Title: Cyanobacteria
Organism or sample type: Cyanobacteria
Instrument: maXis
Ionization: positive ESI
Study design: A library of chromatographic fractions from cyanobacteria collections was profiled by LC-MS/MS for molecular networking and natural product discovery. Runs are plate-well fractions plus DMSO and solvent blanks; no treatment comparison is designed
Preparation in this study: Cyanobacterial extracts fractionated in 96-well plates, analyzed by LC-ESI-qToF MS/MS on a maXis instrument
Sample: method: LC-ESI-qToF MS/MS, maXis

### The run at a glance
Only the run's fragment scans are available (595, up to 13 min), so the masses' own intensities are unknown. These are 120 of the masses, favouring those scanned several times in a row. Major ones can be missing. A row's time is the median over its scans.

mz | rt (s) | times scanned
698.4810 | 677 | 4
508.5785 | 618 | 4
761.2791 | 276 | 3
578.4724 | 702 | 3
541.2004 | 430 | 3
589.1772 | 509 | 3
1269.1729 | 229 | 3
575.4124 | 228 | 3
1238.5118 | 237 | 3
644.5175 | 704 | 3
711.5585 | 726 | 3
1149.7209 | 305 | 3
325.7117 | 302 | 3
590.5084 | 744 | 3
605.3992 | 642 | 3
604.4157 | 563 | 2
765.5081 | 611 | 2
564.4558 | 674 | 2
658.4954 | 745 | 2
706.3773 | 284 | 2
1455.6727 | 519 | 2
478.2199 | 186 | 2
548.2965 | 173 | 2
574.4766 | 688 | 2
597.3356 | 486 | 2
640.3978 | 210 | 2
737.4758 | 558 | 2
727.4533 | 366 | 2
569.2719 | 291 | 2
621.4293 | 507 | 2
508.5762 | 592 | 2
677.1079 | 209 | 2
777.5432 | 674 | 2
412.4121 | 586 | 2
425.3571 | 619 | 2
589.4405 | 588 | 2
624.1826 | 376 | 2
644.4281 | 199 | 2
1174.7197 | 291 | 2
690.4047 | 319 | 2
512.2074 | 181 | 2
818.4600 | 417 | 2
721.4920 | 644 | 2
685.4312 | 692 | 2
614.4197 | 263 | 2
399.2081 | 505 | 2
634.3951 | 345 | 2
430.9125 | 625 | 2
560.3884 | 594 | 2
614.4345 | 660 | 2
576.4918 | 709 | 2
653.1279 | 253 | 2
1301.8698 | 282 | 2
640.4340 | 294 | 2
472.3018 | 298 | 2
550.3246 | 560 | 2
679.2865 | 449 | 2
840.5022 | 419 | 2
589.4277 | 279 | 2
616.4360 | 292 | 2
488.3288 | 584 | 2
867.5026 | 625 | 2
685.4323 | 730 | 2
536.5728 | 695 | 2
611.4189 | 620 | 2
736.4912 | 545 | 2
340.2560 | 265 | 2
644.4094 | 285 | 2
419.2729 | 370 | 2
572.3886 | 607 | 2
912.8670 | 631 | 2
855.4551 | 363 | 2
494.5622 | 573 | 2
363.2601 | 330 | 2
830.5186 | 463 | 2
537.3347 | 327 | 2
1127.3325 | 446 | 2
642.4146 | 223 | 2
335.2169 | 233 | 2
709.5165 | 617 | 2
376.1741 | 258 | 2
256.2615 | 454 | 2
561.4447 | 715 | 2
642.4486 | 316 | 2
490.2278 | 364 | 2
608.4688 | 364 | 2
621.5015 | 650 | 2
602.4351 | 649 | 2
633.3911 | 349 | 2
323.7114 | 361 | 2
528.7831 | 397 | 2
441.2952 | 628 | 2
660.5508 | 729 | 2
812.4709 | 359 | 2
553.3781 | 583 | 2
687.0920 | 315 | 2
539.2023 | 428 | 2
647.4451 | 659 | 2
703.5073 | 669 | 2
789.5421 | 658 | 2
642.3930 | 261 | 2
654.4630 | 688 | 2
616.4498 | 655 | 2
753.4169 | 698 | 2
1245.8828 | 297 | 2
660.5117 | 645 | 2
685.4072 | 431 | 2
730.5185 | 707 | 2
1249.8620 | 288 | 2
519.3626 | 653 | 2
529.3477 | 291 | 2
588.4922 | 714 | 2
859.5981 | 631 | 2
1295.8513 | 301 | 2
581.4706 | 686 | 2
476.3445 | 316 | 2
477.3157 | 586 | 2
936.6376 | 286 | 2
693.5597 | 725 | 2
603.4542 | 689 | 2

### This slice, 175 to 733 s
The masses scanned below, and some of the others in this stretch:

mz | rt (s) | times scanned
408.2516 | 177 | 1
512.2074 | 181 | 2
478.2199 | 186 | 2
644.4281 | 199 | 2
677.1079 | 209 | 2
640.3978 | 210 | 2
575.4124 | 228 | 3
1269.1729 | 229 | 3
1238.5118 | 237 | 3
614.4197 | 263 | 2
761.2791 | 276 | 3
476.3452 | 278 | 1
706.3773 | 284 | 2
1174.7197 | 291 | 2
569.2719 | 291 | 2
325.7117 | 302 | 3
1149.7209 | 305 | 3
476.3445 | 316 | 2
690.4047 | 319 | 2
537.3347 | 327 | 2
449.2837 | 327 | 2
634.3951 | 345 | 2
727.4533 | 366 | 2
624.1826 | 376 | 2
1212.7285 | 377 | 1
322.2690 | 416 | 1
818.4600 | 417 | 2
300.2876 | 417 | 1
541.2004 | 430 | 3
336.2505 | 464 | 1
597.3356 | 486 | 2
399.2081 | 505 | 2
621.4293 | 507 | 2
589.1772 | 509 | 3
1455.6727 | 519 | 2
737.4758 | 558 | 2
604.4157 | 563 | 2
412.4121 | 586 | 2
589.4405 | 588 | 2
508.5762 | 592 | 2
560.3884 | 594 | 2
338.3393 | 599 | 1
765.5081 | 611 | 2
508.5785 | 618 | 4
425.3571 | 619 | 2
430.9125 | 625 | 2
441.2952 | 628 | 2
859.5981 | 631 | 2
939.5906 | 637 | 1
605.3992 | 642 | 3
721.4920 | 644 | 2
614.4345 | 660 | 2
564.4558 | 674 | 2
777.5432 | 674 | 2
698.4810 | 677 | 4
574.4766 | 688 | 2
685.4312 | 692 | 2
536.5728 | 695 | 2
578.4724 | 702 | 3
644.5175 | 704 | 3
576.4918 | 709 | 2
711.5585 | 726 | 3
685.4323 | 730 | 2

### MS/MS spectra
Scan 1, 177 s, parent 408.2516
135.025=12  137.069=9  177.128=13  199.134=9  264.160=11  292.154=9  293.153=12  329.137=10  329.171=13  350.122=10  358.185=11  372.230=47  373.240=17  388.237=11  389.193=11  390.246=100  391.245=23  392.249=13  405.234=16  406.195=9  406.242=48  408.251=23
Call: Tentatively Piriprost, CCCCCC(O)C=CC1c2cc(CCCCC(=O)O)n(-c3ccccc3)c2CC1O (C26H35NO4, [M+H-H2O]+).
Peaks: 177.128 = C12H17O+; 199.134 = C11H19O3+; 264.160 = C15H22NO3+; 293.153 = C20H21O2+; 372.230 = C26H30NO+ (loss of 2 H2O); 390.246 = C26H32NO2+ (loss of H2O); 408.251 = C26H34NO3+ precursor
Possible structures for C26H35NO4 [M+H-H2O]+ (probability): Piriprost, CCCCCC(O)C=CC1c2cc(CCCCC(=O)O)n(-c3ccccc3)c2CC1O (0.58); not listed (0.42)

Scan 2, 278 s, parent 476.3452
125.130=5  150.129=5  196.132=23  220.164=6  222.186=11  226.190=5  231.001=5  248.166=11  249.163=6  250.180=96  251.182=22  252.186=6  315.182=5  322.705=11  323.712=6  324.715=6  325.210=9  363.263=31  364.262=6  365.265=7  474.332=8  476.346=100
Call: Best ion formula, uncertain: C27H46N3O4+. May be an in-source fragment.
Peaks: 150.129 = C10H16N+; 196.132 = C11H18NO2+; 220.164 = C9H22N3O3+; 222.186 = C14H24NO+; 226.190 = C12H24N3O+; 248.166 = C15H22NO2+; 250.180 = C15H24NO2+; 325.210 = C17H29N2O4+; 363.263 = C21H35N2O3+; 476.346 = C27H46N3O4+ precursor

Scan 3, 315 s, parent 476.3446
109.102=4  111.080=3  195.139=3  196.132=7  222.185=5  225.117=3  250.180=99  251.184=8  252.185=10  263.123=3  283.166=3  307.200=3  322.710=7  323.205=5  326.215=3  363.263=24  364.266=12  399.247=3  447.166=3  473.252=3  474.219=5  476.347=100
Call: Likely formula C27H45N3O4 ([M+H]+, ion C27H46N3O4+).
Peaks: 196.132 = C11H18NO2+; 222.185 = C14H24NO+; 250.180 = C15H24NO2+; 363.263 = C21H35N2O3+; 364.266 = C25H34NO+; 476.347 = C27H46N3O4+ precursor
Possible structures for C27H45N3O4 [M+H]+ (probability): C#CCCCCC(C)C(=O)N(C)C(C(=O)N(C)C(C(=O)N1CCCC1C(C)=O)C(C)C)C(C)C (in silico) (0.21); not listed (0.79)

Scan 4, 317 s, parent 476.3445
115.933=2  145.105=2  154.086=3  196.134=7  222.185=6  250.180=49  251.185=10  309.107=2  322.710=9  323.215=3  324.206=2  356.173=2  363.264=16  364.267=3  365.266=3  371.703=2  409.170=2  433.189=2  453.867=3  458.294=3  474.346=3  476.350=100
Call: Likely formula C27H45N3O4 ([M+H]+, ion C27H46N3O4+). A better scan would help confirm this.
Peaks: 154.086 = C8H12NO2+; 196.134 = C11H18NO2+; 222.185 = C14H24NO+; 250.180 = C15H24NO2+
Possible structures for C27H45N3O4 [M+H]+ (probability): C#CCCCCC(C)C(=O)N(C)C(C(=O)N(C)C(C(=O)N1CCCC1C(C)=O)C(C)C)C(C)C (in silico) (0.17); not listed (0.83)

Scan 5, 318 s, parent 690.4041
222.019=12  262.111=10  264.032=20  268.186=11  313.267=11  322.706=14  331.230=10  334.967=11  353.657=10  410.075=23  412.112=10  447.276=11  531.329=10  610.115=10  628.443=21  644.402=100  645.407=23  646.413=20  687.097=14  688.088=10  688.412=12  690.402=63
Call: Best ion formula, uncertain: C36H56N3O10+. This ion alone may not settle the call.

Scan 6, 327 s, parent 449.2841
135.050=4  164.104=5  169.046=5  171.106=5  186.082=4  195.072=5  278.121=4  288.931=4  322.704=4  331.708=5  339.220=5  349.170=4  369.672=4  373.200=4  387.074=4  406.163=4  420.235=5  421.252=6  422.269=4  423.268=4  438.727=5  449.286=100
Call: Best ion formula, uncertain: C24H42NaO6+. This ion alone may not settle the call.

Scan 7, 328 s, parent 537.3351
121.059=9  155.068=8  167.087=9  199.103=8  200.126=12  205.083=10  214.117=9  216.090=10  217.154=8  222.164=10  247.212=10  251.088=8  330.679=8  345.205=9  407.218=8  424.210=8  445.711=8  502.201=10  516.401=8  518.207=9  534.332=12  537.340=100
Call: Best ion formula, uncertain: C28H50NaO8+. A better scan would help confirm this.

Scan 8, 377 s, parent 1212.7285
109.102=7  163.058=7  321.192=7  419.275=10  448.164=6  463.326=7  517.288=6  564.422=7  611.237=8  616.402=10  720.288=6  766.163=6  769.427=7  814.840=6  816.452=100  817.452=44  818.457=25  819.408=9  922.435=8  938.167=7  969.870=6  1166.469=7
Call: Best ion formula, uncertain: C66H98N7O14+. This ion alone may not settle the call.
Peaks: 109.102 = C8H13+

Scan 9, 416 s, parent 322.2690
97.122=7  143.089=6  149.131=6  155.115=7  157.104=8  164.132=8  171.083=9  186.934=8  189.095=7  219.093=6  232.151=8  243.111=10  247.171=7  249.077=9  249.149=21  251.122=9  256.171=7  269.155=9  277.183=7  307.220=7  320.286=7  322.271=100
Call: Best ion formula, uncertain: C18H37NNaO2+. This ion alone may not settle the call.

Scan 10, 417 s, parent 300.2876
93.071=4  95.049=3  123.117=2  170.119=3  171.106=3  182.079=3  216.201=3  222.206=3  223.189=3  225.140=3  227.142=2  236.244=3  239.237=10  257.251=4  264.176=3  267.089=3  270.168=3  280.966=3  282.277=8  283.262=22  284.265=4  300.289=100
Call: Composition C18H38NO2+; not identified further.

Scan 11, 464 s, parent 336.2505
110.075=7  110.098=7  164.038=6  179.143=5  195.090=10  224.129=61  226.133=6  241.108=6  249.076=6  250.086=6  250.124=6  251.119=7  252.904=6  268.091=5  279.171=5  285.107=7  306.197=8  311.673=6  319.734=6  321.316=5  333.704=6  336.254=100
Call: Composition C20H34NO3+; not identified further. A better scan would help confirm this.
Peaks: 110.098 = C7H12N+; 179.143 = C12H19O+; 224.129 = C12H18NO3+; 336.254 = C20H34NO3+ precursor

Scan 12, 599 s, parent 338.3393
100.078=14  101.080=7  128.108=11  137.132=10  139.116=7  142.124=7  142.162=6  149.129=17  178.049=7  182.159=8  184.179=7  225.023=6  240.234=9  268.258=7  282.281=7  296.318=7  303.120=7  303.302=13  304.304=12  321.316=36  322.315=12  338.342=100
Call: Best ion formula, uncertain: C22H44NO+.

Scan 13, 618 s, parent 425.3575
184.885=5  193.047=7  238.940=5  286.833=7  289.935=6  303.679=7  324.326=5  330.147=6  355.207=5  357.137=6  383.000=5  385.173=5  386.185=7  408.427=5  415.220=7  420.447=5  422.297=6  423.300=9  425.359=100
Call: Best ion formula, uncertain: C24H50NaO4+. This ion alone may not settle the call.

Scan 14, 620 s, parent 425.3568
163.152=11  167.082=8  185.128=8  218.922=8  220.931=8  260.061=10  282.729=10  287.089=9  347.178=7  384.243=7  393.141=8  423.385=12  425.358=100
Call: Best ion formula, uncertain: C24H50NaO4+. This ion alone may not settle the call.

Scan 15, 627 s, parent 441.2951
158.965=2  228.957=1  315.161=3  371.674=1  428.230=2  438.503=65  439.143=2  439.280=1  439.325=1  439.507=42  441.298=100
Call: Best ion formula, uncertain: C26H42NaO4+. Some main peaks are unassigned, so the spectrum may be mixed.

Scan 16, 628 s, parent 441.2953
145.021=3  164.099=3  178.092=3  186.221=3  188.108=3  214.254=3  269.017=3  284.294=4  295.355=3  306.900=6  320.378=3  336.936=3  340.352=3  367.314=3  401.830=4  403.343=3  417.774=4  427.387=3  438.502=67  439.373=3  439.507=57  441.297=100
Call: Best ion formula, uncertain: C26H42NaO4+. Some main peaks are unassigned, so the spectrum may be mixed.

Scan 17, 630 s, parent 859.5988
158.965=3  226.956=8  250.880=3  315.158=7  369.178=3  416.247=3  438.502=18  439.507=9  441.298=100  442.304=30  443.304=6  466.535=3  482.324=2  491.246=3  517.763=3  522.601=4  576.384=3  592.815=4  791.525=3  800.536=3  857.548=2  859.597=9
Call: Composition C52H84NaO8+; not identified further. A better scan would help confirm this.

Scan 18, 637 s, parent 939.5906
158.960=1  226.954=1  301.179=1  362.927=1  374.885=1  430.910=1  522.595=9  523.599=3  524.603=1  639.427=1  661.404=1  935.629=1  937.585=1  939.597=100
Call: Best ion formula, uncertain: C56H84NaO10+. This ion alone may not settle the call.

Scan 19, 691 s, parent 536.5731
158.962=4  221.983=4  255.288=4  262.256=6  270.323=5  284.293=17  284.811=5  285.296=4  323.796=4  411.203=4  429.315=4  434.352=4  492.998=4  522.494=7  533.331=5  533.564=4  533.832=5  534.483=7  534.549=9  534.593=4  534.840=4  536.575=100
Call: Best ion formula, uncertain: C36H74NO+. The call may need more than this one scan.

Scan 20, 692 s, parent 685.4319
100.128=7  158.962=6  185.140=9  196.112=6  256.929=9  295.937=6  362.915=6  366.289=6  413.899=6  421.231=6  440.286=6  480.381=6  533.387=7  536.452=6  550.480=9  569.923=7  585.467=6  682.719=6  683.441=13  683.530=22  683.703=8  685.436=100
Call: Best ion formula, uncertain: C42H63NaO4P+. This ion alone may not settle the call.

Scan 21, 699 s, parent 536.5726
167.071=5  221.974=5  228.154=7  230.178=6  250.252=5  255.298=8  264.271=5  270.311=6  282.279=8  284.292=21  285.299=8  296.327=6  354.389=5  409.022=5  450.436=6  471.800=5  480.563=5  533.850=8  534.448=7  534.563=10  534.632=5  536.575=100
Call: Best ion formula, uncertain: C36H74NO+.

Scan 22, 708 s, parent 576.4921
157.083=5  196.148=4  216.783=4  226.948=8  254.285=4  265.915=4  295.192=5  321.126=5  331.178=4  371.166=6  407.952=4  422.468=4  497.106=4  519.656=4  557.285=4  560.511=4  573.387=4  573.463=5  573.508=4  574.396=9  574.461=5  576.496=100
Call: Best ion formula, uncertain: C34H67NNaO4+. This ion alone may not settle the call.

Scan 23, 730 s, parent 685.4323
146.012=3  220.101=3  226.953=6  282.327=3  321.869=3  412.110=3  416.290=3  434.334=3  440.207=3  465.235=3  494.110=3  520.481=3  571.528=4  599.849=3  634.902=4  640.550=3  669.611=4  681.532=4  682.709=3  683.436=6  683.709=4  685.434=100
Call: Best ion formula, uncertain: C42H63NaO4P+. This ion alone may not settle the call.

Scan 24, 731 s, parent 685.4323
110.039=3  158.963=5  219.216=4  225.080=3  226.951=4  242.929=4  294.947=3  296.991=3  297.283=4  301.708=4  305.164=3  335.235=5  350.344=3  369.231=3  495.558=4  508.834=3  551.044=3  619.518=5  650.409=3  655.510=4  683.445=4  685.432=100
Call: Composition C42H63NaO4P+; not identified further. This ion alone may not settle the call.

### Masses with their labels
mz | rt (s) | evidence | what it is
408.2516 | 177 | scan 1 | tentatively Piriprost, C26H35NO4 [M+H-H2O]+
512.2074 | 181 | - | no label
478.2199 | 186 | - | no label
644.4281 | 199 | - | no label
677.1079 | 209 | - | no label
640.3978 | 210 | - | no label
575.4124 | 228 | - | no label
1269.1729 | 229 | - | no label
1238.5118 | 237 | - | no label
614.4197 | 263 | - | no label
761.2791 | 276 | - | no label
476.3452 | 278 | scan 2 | tentatively C27H46N3O4+
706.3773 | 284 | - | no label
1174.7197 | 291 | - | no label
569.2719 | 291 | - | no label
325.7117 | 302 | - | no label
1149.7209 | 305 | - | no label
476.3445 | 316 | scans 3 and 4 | probably C27H45N3O4 [M+H]+
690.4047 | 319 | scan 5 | tentatively C36H56N3O10+
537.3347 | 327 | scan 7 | tentatively C28H50NaO8+
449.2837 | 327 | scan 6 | tentatively C24H42NaO6+
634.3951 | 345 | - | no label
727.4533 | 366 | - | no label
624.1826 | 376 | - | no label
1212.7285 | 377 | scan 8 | tentatively C66H98N7O14+
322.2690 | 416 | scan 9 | tentatively C18H37NNaO2+
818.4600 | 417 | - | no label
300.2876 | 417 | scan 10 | probably C18H38NO2+
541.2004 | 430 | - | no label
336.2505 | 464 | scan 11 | probably C20H34NO3+
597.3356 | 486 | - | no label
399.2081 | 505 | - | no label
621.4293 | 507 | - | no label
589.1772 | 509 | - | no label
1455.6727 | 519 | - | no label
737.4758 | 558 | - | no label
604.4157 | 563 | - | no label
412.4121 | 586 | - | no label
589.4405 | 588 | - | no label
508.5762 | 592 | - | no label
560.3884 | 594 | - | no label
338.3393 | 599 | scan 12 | tentatively C22H44NO+
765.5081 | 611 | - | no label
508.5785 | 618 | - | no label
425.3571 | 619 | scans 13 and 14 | tentatively C24H50NaO4+
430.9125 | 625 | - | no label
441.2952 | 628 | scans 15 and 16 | tentatively C26H42NaO4+ (the spectrum may be mixed)
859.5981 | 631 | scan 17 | probably C52H84NaO8+
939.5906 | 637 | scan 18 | tentatively C56H84NaO10+
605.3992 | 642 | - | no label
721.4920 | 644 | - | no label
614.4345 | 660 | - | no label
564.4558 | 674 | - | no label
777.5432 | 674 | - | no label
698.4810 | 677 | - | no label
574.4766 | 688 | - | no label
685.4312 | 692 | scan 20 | tentatively C42H63NaO4P+
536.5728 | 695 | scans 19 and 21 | tentatively C36H74NO+
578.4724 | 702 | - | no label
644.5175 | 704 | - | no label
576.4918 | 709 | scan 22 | tentatively C34H67NNaO4+
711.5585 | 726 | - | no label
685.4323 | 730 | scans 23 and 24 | tentatively C42H63NaO4P+